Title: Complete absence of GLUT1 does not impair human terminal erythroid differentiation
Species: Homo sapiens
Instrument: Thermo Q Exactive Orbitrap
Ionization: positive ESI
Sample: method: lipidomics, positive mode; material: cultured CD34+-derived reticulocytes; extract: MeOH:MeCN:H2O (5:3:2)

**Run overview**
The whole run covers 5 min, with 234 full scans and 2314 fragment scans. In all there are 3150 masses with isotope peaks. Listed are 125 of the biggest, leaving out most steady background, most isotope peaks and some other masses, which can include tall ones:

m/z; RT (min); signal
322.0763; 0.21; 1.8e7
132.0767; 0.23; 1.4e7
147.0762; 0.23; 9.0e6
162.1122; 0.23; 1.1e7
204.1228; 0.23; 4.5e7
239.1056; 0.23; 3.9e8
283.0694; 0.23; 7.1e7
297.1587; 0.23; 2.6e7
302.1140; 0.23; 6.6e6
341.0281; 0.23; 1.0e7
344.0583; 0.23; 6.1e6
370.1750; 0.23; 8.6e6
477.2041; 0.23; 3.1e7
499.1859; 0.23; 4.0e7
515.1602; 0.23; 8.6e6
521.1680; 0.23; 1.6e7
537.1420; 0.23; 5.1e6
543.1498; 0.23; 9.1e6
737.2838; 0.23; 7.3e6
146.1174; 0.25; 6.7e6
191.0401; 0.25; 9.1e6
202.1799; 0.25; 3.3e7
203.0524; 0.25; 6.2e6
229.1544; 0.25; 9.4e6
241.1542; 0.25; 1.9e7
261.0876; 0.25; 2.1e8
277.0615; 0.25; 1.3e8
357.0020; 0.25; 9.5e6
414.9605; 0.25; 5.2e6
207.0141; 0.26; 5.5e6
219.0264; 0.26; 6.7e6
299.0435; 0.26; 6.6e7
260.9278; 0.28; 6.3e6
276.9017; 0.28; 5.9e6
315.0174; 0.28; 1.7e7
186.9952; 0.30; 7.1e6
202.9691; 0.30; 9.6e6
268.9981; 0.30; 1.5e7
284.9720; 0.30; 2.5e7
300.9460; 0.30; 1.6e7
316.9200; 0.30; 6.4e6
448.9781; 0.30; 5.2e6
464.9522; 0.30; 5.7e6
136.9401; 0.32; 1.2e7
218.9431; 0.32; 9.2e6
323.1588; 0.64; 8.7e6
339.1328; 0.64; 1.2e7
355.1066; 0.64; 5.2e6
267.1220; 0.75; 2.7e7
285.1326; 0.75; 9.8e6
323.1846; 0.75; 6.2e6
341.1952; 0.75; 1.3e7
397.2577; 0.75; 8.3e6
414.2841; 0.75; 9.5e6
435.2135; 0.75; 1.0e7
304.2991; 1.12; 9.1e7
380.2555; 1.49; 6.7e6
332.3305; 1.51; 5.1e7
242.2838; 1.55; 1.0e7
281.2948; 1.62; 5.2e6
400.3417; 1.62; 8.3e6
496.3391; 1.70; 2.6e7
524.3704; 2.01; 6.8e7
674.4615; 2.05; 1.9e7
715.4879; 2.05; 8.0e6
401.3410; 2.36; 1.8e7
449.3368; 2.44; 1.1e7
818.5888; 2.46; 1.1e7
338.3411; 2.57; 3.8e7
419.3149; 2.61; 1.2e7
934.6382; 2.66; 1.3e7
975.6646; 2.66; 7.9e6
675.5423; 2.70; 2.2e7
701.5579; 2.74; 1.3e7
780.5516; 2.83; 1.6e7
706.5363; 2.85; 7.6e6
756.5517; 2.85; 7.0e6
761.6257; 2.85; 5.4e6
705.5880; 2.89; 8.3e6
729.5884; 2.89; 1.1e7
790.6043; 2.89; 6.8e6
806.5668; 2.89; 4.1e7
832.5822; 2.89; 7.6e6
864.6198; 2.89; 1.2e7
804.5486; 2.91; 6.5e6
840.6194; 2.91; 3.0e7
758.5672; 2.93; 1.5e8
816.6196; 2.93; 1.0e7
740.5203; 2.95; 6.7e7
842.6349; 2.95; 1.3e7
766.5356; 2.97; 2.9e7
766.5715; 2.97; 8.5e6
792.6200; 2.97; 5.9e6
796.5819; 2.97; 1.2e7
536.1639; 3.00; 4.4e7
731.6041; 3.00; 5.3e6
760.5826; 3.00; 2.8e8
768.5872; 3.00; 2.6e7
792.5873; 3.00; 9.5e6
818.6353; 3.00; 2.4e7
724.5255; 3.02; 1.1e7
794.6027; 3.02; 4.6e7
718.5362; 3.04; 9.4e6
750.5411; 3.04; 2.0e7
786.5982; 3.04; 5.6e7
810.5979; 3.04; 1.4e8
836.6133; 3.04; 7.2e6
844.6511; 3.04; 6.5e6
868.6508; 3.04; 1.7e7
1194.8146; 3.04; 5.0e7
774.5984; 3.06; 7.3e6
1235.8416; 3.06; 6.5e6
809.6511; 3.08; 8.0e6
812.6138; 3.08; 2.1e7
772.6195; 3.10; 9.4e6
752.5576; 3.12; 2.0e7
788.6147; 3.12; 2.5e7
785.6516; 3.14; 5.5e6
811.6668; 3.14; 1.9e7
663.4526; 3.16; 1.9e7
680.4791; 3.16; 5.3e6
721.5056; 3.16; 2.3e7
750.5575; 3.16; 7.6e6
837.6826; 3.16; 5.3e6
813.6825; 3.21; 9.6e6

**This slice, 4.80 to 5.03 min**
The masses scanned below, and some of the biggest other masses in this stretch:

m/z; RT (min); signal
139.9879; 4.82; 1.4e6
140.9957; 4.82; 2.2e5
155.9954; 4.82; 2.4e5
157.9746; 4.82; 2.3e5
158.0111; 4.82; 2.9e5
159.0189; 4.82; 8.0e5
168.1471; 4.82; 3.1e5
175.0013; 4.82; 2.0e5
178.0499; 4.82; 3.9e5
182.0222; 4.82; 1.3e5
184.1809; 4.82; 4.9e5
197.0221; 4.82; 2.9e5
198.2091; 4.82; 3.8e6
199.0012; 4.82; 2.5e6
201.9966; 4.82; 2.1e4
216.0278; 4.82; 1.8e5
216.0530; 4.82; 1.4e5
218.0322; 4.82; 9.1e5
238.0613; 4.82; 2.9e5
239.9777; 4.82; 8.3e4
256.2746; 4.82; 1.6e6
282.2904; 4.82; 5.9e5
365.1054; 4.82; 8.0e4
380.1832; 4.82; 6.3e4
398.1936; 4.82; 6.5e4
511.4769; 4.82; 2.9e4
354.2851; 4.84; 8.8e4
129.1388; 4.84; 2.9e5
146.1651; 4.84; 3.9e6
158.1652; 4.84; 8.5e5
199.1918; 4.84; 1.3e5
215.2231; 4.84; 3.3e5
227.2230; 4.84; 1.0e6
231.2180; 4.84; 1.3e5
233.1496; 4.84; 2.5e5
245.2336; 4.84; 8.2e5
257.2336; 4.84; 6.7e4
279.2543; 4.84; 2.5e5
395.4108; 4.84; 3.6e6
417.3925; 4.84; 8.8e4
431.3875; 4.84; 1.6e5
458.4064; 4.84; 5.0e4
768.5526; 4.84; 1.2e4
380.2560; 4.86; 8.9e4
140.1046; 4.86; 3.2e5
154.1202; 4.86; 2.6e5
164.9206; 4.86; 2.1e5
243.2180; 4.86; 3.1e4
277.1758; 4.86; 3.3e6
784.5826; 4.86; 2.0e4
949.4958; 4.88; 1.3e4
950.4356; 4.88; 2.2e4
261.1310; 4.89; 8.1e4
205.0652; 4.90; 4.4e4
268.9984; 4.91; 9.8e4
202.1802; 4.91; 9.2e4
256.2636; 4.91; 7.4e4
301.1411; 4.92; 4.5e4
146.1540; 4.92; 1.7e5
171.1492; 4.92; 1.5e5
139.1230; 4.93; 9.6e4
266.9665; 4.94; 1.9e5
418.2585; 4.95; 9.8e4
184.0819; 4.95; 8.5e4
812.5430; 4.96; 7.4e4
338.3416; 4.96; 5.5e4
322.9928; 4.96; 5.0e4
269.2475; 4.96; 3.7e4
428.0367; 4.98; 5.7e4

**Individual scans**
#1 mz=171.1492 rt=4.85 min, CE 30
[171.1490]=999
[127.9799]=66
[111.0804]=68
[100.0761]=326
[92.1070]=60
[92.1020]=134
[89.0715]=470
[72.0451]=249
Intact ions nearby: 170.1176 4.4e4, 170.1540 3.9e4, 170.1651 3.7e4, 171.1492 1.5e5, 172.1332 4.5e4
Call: Ion formula probably C9H19N2O+. (p = 0.87).
Peak assignments: 171.1490 C9H19N2O+ precursor; 111.0804 C7H11O+ (C2H8N2 lost); 100.0761 C5H10NO+ (C4H9N lost); 89.0715 C3H9N2O+ (C6H10 lost); 72.0451 C3H6NO+ (C6H13N lost)
Possible structures for C9H18N2O [M+H]+ (probability): 3-Cyclohexyl-1,1-dimethylurea, CN(C)C(=O)NC1CCCCC1: 7%; N-(3-pyrrolidin-1-ylpropyl)acetamide, CC(=O)NCCCN1CCCC1 (in silico): 3%; none of these: 90%

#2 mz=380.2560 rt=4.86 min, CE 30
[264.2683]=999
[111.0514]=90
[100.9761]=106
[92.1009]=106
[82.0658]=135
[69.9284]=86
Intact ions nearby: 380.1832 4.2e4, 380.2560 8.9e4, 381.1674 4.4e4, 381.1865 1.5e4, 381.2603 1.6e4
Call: Ion formula C18H39NO5P+; adduct and structure open.

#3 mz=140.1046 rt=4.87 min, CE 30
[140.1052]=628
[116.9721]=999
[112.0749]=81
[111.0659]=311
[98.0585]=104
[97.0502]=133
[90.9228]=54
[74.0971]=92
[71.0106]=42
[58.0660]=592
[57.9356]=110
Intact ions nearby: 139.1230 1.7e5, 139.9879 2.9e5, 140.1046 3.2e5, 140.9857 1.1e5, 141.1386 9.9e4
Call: Fragments with one fitting formula: 74.0971 C4H12N+, 58.0660 C3H8N+. The spectrum may be mixed.

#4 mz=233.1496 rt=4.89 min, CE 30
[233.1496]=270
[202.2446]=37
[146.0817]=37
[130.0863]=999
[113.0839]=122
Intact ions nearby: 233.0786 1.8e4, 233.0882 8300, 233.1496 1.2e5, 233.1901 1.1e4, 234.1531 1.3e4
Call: Likely formula C10H20N2O4 ([M+H]+, ion C10H21N2O4+). (p = 0.86).
Peak assignments: 233.1496 C10H21N2O4+ precursor; 130.0863 C6H12NO2+
Possible structures for C10H20N2O4 [M+H]+ (probability): [O-][N+]1(CC[N+]2([O-])CCOCC2)CCOCC1 (in silico): 12%; none of these: 88%

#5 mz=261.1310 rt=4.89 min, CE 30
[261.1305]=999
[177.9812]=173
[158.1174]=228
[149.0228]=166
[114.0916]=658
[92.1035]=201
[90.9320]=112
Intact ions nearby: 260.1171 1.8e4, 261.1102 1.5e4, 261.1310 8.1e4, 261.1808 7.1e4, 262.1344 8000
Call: Ion formula probably C10H22NaO6+. Another ion of the same compound would help confirm this. Some main peaks are unassigned, so the spectrum may be mixed. The spectrum may be mixed.

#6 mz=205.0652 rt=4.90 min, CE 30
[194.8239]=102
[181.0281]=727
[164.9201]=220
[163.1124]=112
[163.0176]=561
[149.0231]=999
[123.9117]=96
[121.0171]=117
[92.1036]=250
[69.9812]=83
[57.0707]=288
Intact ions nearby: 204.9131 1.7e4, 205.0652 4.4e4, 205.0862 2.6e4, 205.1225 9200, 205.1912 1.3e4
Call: Fragments with one fitting formula: 57.0707 C4H9+. The spectrum may be mixed.

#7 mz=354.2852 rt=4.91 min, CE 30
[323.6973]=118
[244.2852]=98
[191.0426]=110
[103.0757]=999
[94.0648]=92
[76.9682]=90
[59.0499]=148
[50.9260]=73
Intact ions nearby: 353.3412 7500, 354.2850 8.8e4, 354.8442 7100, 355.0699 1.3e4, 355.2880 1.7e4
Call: Ion formula probably C17H40NO6+. (p = 0.69). Class: Organooxygen compounds. A better scan would help confirm this.
Peak assignments: 103.0757 C5H11O2+; 59.0499 C3H7O+
Possible structures for C17H36O6 [M+NH4]+ (probability): CCCCCCOCCOCCOCCOCCOCCOC: 14%; none of these: 86%

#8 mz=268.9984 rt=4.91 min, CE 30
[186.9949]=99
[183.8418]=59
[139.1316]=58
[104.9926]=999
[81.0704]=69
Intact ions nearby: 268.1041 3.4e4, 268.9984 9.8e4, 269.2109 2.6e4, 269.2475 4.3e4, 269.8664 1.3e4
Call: Probably not a sample metabolite as such: salt cluster ion, C6H9O6Na4+. A better scan would help confirm this. (p = 0.95) The spectrum may be mixed.

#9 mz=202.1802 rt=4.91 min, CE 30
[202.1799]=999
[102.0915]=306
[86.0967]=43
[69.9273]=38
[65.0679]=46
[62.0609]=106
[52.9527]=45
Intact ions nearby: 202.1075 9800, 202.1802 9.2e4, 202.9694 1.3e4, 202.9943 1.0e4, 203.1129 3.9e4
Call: [M+H]+ of C11H23NO2, probably 4-Hydroxy-1-(2-hydroxyethyl)-2,2,6,6-tetramethylpiperidine, CC1(C)CC(O)CC(C)(C)N1CCO. (p = 0.81).
Peak assignments: 202.1799 C11H24NO2+ precursor; 102.0915 C5H12NO+; 86.0967 C5H12N+; 62.0609 C2H8NO+
Possible structures for C11H23NO2 [M+H]+ (probability): 4-Hydroxy-1-(2-hydroxyethyl)-2,2,6,6-tetramethylpiperidine, CC1(C)CC(O)CC(C)(C)N1CCO: 81%; none of these: 19%

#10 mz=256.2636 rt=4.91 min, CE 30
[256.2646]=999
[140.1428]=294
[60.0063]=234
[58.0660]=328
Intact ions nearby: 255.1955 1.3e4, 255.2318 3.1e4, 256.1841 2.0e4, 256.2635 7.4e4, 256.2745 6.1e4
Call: Ion formula C16H34NO+; adduct and structure open. (p = 0.91).
Peak assignments: 256.2646 C16H34NO+ precursor; 140.1428 C9H18N+; 58.0660 C3H8N+
Possible structures for C16H33NO [M+H]+ (probability): 4-Dodecylmorpholine, CCCCCCCCCCCCN1CCOCC1: 8%; N-(2-heptoxypropyl)cyclohexanamine, CCCCCCCOC(C)CNC1CCCCC1: 4%; none of these: 88%

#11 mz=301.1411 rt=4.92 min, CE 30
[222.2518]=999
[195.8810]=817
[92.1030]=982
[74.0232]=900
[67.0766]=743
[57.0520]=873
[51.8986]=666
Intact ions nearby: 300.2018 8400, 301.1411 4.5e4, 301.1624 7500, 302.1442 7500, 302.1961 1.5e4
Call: Ion formula C16H22NaO4+; adduct and structure open. Another ion of the same compound would help confirm this. Some main peaks are unassigned, so the spectrum may be mixed.

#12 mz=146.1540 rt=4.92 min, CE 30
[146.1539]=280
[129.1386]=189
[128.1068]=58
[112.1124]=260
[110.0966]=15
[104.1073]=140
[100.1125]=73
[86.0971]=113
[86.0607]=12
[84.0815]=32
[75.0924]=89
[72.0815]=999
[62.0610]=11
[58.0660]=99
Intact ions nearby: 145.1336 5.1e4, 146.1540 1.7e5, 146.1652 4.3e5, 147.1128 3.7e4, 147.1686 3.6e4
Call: Likely formula C8H19NO ([M+H]+, ion C8H20NO+). (p = 0.84) Class: Organonitrogen compounds. The spectrum may be mixed.
Peak assignments: 146.1539 C8H20NO+ precursor; 112.1124 C7H14N+; 104.1073 C5H14NO+ (C3H6 lost); 100.1125 C6H14N+ (C2H6O lost); 86.0971 C5H12N+ (C3H8O lost); 72.0815 C4H10N+ (C4H10O lost); 58.0660 C3H8N+ (C5H12O lost)

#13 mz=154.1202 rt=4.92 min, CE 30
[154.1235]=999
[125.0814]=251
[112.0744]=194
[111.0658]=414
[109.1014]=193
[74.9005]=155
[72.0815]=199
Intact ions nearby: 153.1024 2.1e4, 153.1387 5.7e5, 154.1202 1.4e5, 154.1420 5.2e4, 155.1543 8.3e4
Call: Ion formula probably C7H17NNaO+. (p = 0.52).
Peak assignments: 112.0744 C4H11NNaO+ (C3H6 lost); 72.0815 C4H10N+ (C3H7NaO lost)
Possible structures for C7H17NO [M+Na]+ (probability): N,N-diethylpropan-2-amine oxide, CC[N+]([O-])(CC)C(C)C: 18%; N-methyl-N-propan-2-ylpropan-2-amine oxide, CC(C)[N+](C)([O-])C(C)C: 11%; N,N-diethylpropan-1-amine oxide, CCC[N+]([O-])(CC)CC (in silico): 3%; none of these: 68%

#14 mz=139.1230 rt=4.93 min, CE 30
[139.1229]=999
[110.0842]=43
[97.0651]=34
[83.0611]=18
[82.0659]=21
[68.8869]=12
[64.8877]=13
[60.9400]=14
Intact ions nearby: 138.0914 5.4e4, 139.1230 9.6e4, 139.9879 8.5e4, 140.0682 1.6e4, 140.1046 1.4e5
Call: Ion formula C8H15N2+; adduct and structure open. (p = 0.99).
Peak assignments: 139.1229 C8H15N2+ precursor; 83.0611 C4H7N2+ (C4H8 lost); 82.0659 C5H8N+ (C3H7N lost)

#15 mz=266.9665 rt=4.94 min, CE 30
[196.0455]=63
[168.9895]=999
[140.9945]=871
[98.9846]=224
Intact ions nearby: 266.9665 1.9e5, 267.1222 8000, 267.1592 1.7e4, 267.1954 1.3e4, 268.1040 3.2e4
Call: Tentatively 2,3-Bisphosphoglyceric acid, O=C(O)C(COP(=O)(O)O)OP(=O)(O)O or a related isomer (C3H8O10P2, [M+H]+). (p = 0.62). Class: Organic phosphonic acids and derivatives.
Peak assignments: 168.9895 C3H6O6P+ (H3PO4 lost); 140.9945 C2H6O5P+; 98.9846 H4O4P+
Possible structures for C3H8O10P2 [M+H]+ (probability): 2,3-Bisphosphoglyceric acid, O=C(O)C(COP(=O)(O)O)OP(=O)(O)O: 38%; 1,3-Bisphosphoglyceric acid, O=C(OP(=O)(O)O)C(O)COP(=O)(O)O: 9%; (1,2-dihydroxy-3-oxo-3-phosphonooxypropyl)phosphonic acid, O=C(OP(=O)(O)O)C(O)C(O)P(=O)(O)O: 3%; none of these: 50%

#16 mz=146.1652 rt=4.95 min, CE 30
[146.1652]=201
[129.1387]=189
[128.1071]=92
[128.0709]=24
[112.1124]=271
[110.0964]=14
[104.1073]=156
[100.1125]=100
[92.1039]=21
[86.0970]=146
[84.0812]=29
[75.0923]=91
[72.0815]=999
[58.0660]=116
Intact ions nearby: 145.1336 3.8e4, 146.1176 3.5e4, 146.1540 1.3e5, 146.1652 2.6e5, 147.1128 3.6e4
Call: Putatively spermidine (C7H19N3, [M+H]+): NCCCCNCCCN. Compound class: Organic nitrogen compounds / Organonitrogen compounds.
Peak assignments: 146.1652 C7H20N3+ precursor; 129.1387 C7H17N2+ (NH3 lost); 75.0923 C3H11N2+ (C4H9N lost); 72.0815 C4H10N+ (*CCCCN); 58.0660 C3H8N+ (C4H12N2 lost)

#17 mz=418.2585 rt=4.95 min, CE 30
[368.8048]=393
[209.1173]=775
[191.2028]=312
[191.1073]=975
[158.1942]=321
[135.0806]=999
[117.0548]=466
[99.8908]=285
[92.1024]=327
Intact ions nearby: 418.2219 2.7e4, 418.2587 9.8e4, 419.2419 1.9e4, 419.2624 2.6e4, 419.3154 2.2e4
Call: Likely formula C24H32O5 ([M+NH4]+, ion C24H36NO5+). (p = 0.95). Class: Benzene and substituted derivatives.
Peak assignments: 209.1173 C12H17O3+; 191.1073 C12H15O2+; 135.0806 C9H11O+; 117.0548 C5H9O3+
Possible structures for C24H32O5 [M+NH4]+ (probability): CCCOCC(O)COc1ccc(C(C)(C)c2ccc(OCC3CO3)cc2)cc1: 27%; CC(C)OCC(O)COc1ccc(C(C)(C)c2ccc(OCC3CO3)cc2)cc1 (in silico): 16%; none of these: 57%

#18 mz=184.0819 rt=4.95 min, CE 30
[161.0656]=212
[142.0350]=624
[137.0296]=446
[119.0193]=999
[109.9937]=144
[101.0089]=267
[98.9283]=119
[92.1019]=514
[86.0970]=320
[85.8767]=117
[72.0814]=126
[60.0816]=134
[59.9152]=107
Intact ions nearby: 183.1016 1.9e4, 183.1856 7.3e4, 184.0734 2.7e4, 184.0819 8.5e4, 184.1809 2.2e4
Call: Losses from the precursor: C3H6 to 142.0350. The spectrum may be mixed.

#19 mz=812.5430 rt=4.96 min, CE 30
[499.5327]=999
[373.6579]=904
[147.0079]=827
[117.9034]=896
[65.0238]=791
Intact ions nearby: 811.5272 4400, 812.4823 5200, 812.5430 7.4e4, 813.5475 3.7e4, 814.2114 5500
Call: Ion formula probably C44H79NO10P+. A better scan would help confirm this.

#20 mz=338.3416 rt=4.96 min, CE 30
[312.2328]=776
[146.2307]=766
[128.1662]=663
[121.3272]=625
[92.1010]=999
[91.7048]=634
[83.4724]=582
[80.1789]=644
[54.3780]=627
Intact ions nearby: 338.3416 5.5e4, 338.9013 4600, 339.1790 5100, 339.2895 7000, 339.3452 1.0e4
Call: Ion formula probably C22H44NO+. Some main peaks are unassigned, so the spectrum may be mixed.

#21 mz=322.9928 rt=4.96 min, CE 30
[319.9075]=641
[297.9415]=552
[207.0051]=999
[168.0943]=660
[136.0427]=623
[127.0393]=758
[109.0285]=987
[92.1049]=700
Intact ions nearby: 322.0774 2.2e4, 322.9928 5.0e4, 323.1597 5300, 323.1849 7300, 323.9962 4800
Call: Ion formula C6H13O11P2+; adduct and structure open. A better scan would help confirm this. Some main peaks are unassigned, so the spectrum may be mixed.

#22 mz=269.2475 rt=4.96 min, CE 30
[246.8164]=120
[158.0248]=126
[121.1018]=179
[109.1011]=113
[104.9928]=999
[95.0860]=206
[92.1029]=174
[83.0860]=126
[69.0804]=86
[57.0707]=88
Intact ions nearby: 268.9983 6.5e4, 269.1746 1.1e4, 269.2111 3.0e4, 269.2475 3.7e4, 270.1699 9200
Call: Fragments with one fitting formula: 109.1011 C8H13+, 95.0860 C7H11+, 83.0860 C6H11+, 57.0707 C4H9+. The spectrum may be mixed.

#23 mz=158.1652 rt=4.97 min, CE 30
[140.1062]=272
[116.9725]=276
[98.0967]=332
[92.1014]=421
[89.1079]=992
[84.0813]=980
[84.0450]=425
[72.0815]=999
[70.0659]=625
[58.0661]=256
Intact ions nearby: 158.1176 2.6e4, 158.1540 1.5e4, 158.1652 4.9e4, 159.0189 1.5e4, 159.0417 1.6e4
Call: Likely formula C8H19N3 ([M+H]+, ion C8H20N3+). (p = 0.92). Class: Organonitrogen compounds.
Peak assignments: 98.0967 C6H12N+ (C2H8N2 lost); 89.1079 C4H13N2+ (C4H7N lost); 84.0813 C5H10N+ (C3H10N2 lost); 72.0815 C4H10N+ (C4H10N2 lost); 70.0659 C4H8N+ (C4H12N2 lost); 58.0661 C3H8N+
Possible structures for C8H19N3 [M+H]+ (probability): NCC=CCNCCCCN (in silico): 15%; CNCCCNCC=CCN (in silico): 3%; none of these: 82%

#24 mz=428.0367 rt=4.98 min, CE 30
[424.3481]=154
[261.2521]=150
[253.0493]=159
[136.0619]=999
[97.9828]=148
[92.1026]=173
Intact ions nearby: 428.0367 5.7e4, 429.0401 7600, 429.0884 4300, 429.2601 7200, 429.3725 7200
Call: Tentatively Adenosine 3',5'-diphosphate, Nc1ncnc2c1ncn2C1OC(COP(=O)(O)O)C(OP(=O)(O)O)C1O or a related isomer (C10H15N5O10P2, [M+H]+). (p = 0.69). Class: Purine nucleotides.
Peak assignments: 253.0493 C9H10N4O3P+; 136.0619 C5H6N5+
Possible structures for C10H15N5O10P2 [M+H]+ (probability): Adenosine 3',5'-diphosphate, Nc1ncnc2c1ncn2C1OC(COP(=O)(O)O)C(OP(=O)(O)O)C1O: 35%; Adenosine 5'-diphosphate, Nc1ncnc2c1ncn2C1OC(COP(=O)(O)OP(=O)(O)O)C(O)C1O: 7%; adenosine-2'-5'-diphosphate, Nc1ncnc2c1ncn2C1OC(COP(=O)(O)O)C(O)C1OP(=O)(O)O: 7%; none of these: 51%

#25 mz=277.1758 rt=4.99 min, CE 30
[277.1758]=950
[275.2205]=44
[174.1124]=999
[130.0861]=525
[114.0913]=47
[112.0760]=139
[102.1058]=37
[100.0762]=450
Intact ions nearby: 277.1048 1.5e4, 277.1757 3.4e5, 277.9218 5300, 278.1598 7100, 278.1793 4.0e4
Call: Ion formula probably C12H25N2O5+. (p = 0.81).
Peak assignments: 277.1758 C12H25N2O5+ precursor; 174.1124 C8H16NO3+; 130.0861 C6H12NO2+; 114.0913 C6H12NO+; 112.0760 C6H10NO+; 100.0762 C5H10NO+

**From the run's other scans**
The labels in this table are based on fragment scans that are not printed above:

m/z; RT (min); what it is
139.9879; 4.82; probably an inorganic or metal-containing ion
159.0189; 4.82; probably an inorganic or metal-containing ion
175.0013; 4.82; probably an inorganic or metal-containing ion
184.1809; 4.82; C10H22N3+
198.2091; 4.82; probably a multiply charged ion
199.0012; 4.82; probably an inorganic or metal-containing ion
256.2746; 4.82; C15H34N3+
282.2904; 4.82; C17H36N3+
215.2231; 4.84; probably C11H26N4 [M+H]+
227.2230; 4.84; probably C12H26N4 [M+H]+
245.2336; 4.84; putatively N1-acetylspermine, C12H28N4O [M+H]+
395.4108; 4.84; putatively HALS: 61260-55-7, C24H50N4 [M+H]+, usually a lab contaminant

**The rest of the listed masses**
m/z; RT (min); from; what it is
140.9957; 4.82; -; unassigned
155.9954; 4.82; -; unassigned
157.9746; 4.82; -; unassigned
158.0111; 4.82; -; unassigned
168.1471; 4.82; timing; probably [M+Na]+ of the molecule that gives 146.1651 (putatively spermidine)
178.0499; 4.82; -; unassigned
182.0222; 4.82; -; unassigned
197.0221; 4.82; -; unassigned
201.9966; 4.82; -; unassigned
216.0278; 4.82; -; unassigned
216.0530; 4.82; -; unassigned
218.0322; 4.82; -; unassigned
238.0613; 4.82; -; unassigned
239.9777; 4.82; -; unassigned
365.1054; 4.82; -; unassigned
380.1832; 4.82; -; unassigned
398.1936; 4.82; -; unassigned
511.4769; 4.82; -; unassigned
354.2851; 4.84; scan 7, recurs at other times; tentatively C17H40NO6+ (perhaps background, or a peak's tail)
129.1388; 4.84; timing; probably [M+H-NH3]+ of the molecule that gives 146.1651 (putatively spermidine)
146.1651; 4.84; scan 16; putatively spermidine, C7H19N3 [M+H]+
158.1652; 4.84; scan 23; probably C8H19N3 [M+H]+
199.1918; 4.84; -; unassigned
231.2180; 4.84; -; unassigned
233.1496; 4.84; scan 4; probably C10H20N2O4 [M+H]+
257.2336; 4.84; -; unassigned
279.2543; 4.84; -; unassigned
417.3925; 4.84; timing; probably [M+Na]+ of the molecule that gives 395.4108 (putatively HALS: 61260-55-7), usually a lab contaminant
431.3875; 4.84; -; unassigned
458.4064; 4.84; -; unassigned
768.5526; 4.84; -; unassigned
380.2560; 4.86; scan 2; probably C18H39NO5P+
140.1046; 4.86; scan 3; unassigned
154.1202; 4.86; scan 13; tentatively C7H17NNaO+
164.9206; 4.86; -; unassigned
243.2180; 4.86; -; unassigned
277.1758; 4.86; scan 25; tentatively C12H25N2O5+
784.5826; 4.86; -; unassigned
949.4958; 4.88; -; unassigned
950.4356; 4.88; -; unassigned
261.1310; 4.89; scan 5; tentatively C10H22NaO6+ (the spectrum may be mixed)
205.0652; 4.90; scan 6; unassigned
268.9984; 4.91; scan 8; probably a salt cluster ion
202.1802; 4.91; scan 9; likely 4-Hydroxy-1-(2-hydroxyethyl)-2,2,6,6-tetramethylpiperidine, C11H23NO2 [M+H]+, usually a lab contaminant
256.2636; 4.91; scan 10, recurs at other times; C16H34NO+ (perhaps background, or a peak's tail)
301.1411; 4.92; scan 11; probably C16H22NaO4+ (the spectrum may be mixed)
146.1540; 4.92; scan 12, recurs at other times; probably C8H19NO [M+H]+ (the spectrum may be mixed) (perhaps background, or a peak's tail)
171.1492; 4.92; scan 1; tentatively C9H19N2O+
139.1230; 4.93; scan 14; C8H15N2+
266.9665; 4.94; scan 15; tentatively 2,3-Bisphosphoglyceric acid or an isomer, C3H8O10P2 [M+H]+
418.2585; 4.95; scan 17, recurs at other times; probably C24H32O5 [M+NH4]+ (perhaps background, or a peak's tail)
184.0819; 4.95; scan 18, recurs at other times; unassigned (perhaps background, or a peak's tail)
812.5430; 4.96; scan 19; tentatively C44H79NO10P+
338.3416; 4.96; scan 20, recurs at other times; tentatively C22H44NO+ (the spectrum may be mixed) (perhaps background, or a peak's tail)
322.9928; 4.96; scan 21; probably C6H13O11P2+ (the spectrum may be mixed)
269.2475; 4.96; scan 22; unassigned
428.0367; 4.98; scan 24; tentatively Adenosine 3',5'-diphosphate or an isomer, C10H15N5O10P2 [M+H]+

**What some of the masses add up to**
- At 4.84 min, 3 masses probably come from one molecule, putatively spermidine (C7H19N3): 146.1651 [M+H]+, 168.1471 [M+Na]+ and 129.1388 [M+H-NH3]+.
- At 4.84 min, 2 masses probably come from one molecule, putatively HALS: 61260-55-7 (C24H50N4), usually a lab contaminant: 395.4108 [M+H]+ and 417.3925 [M+Na]+.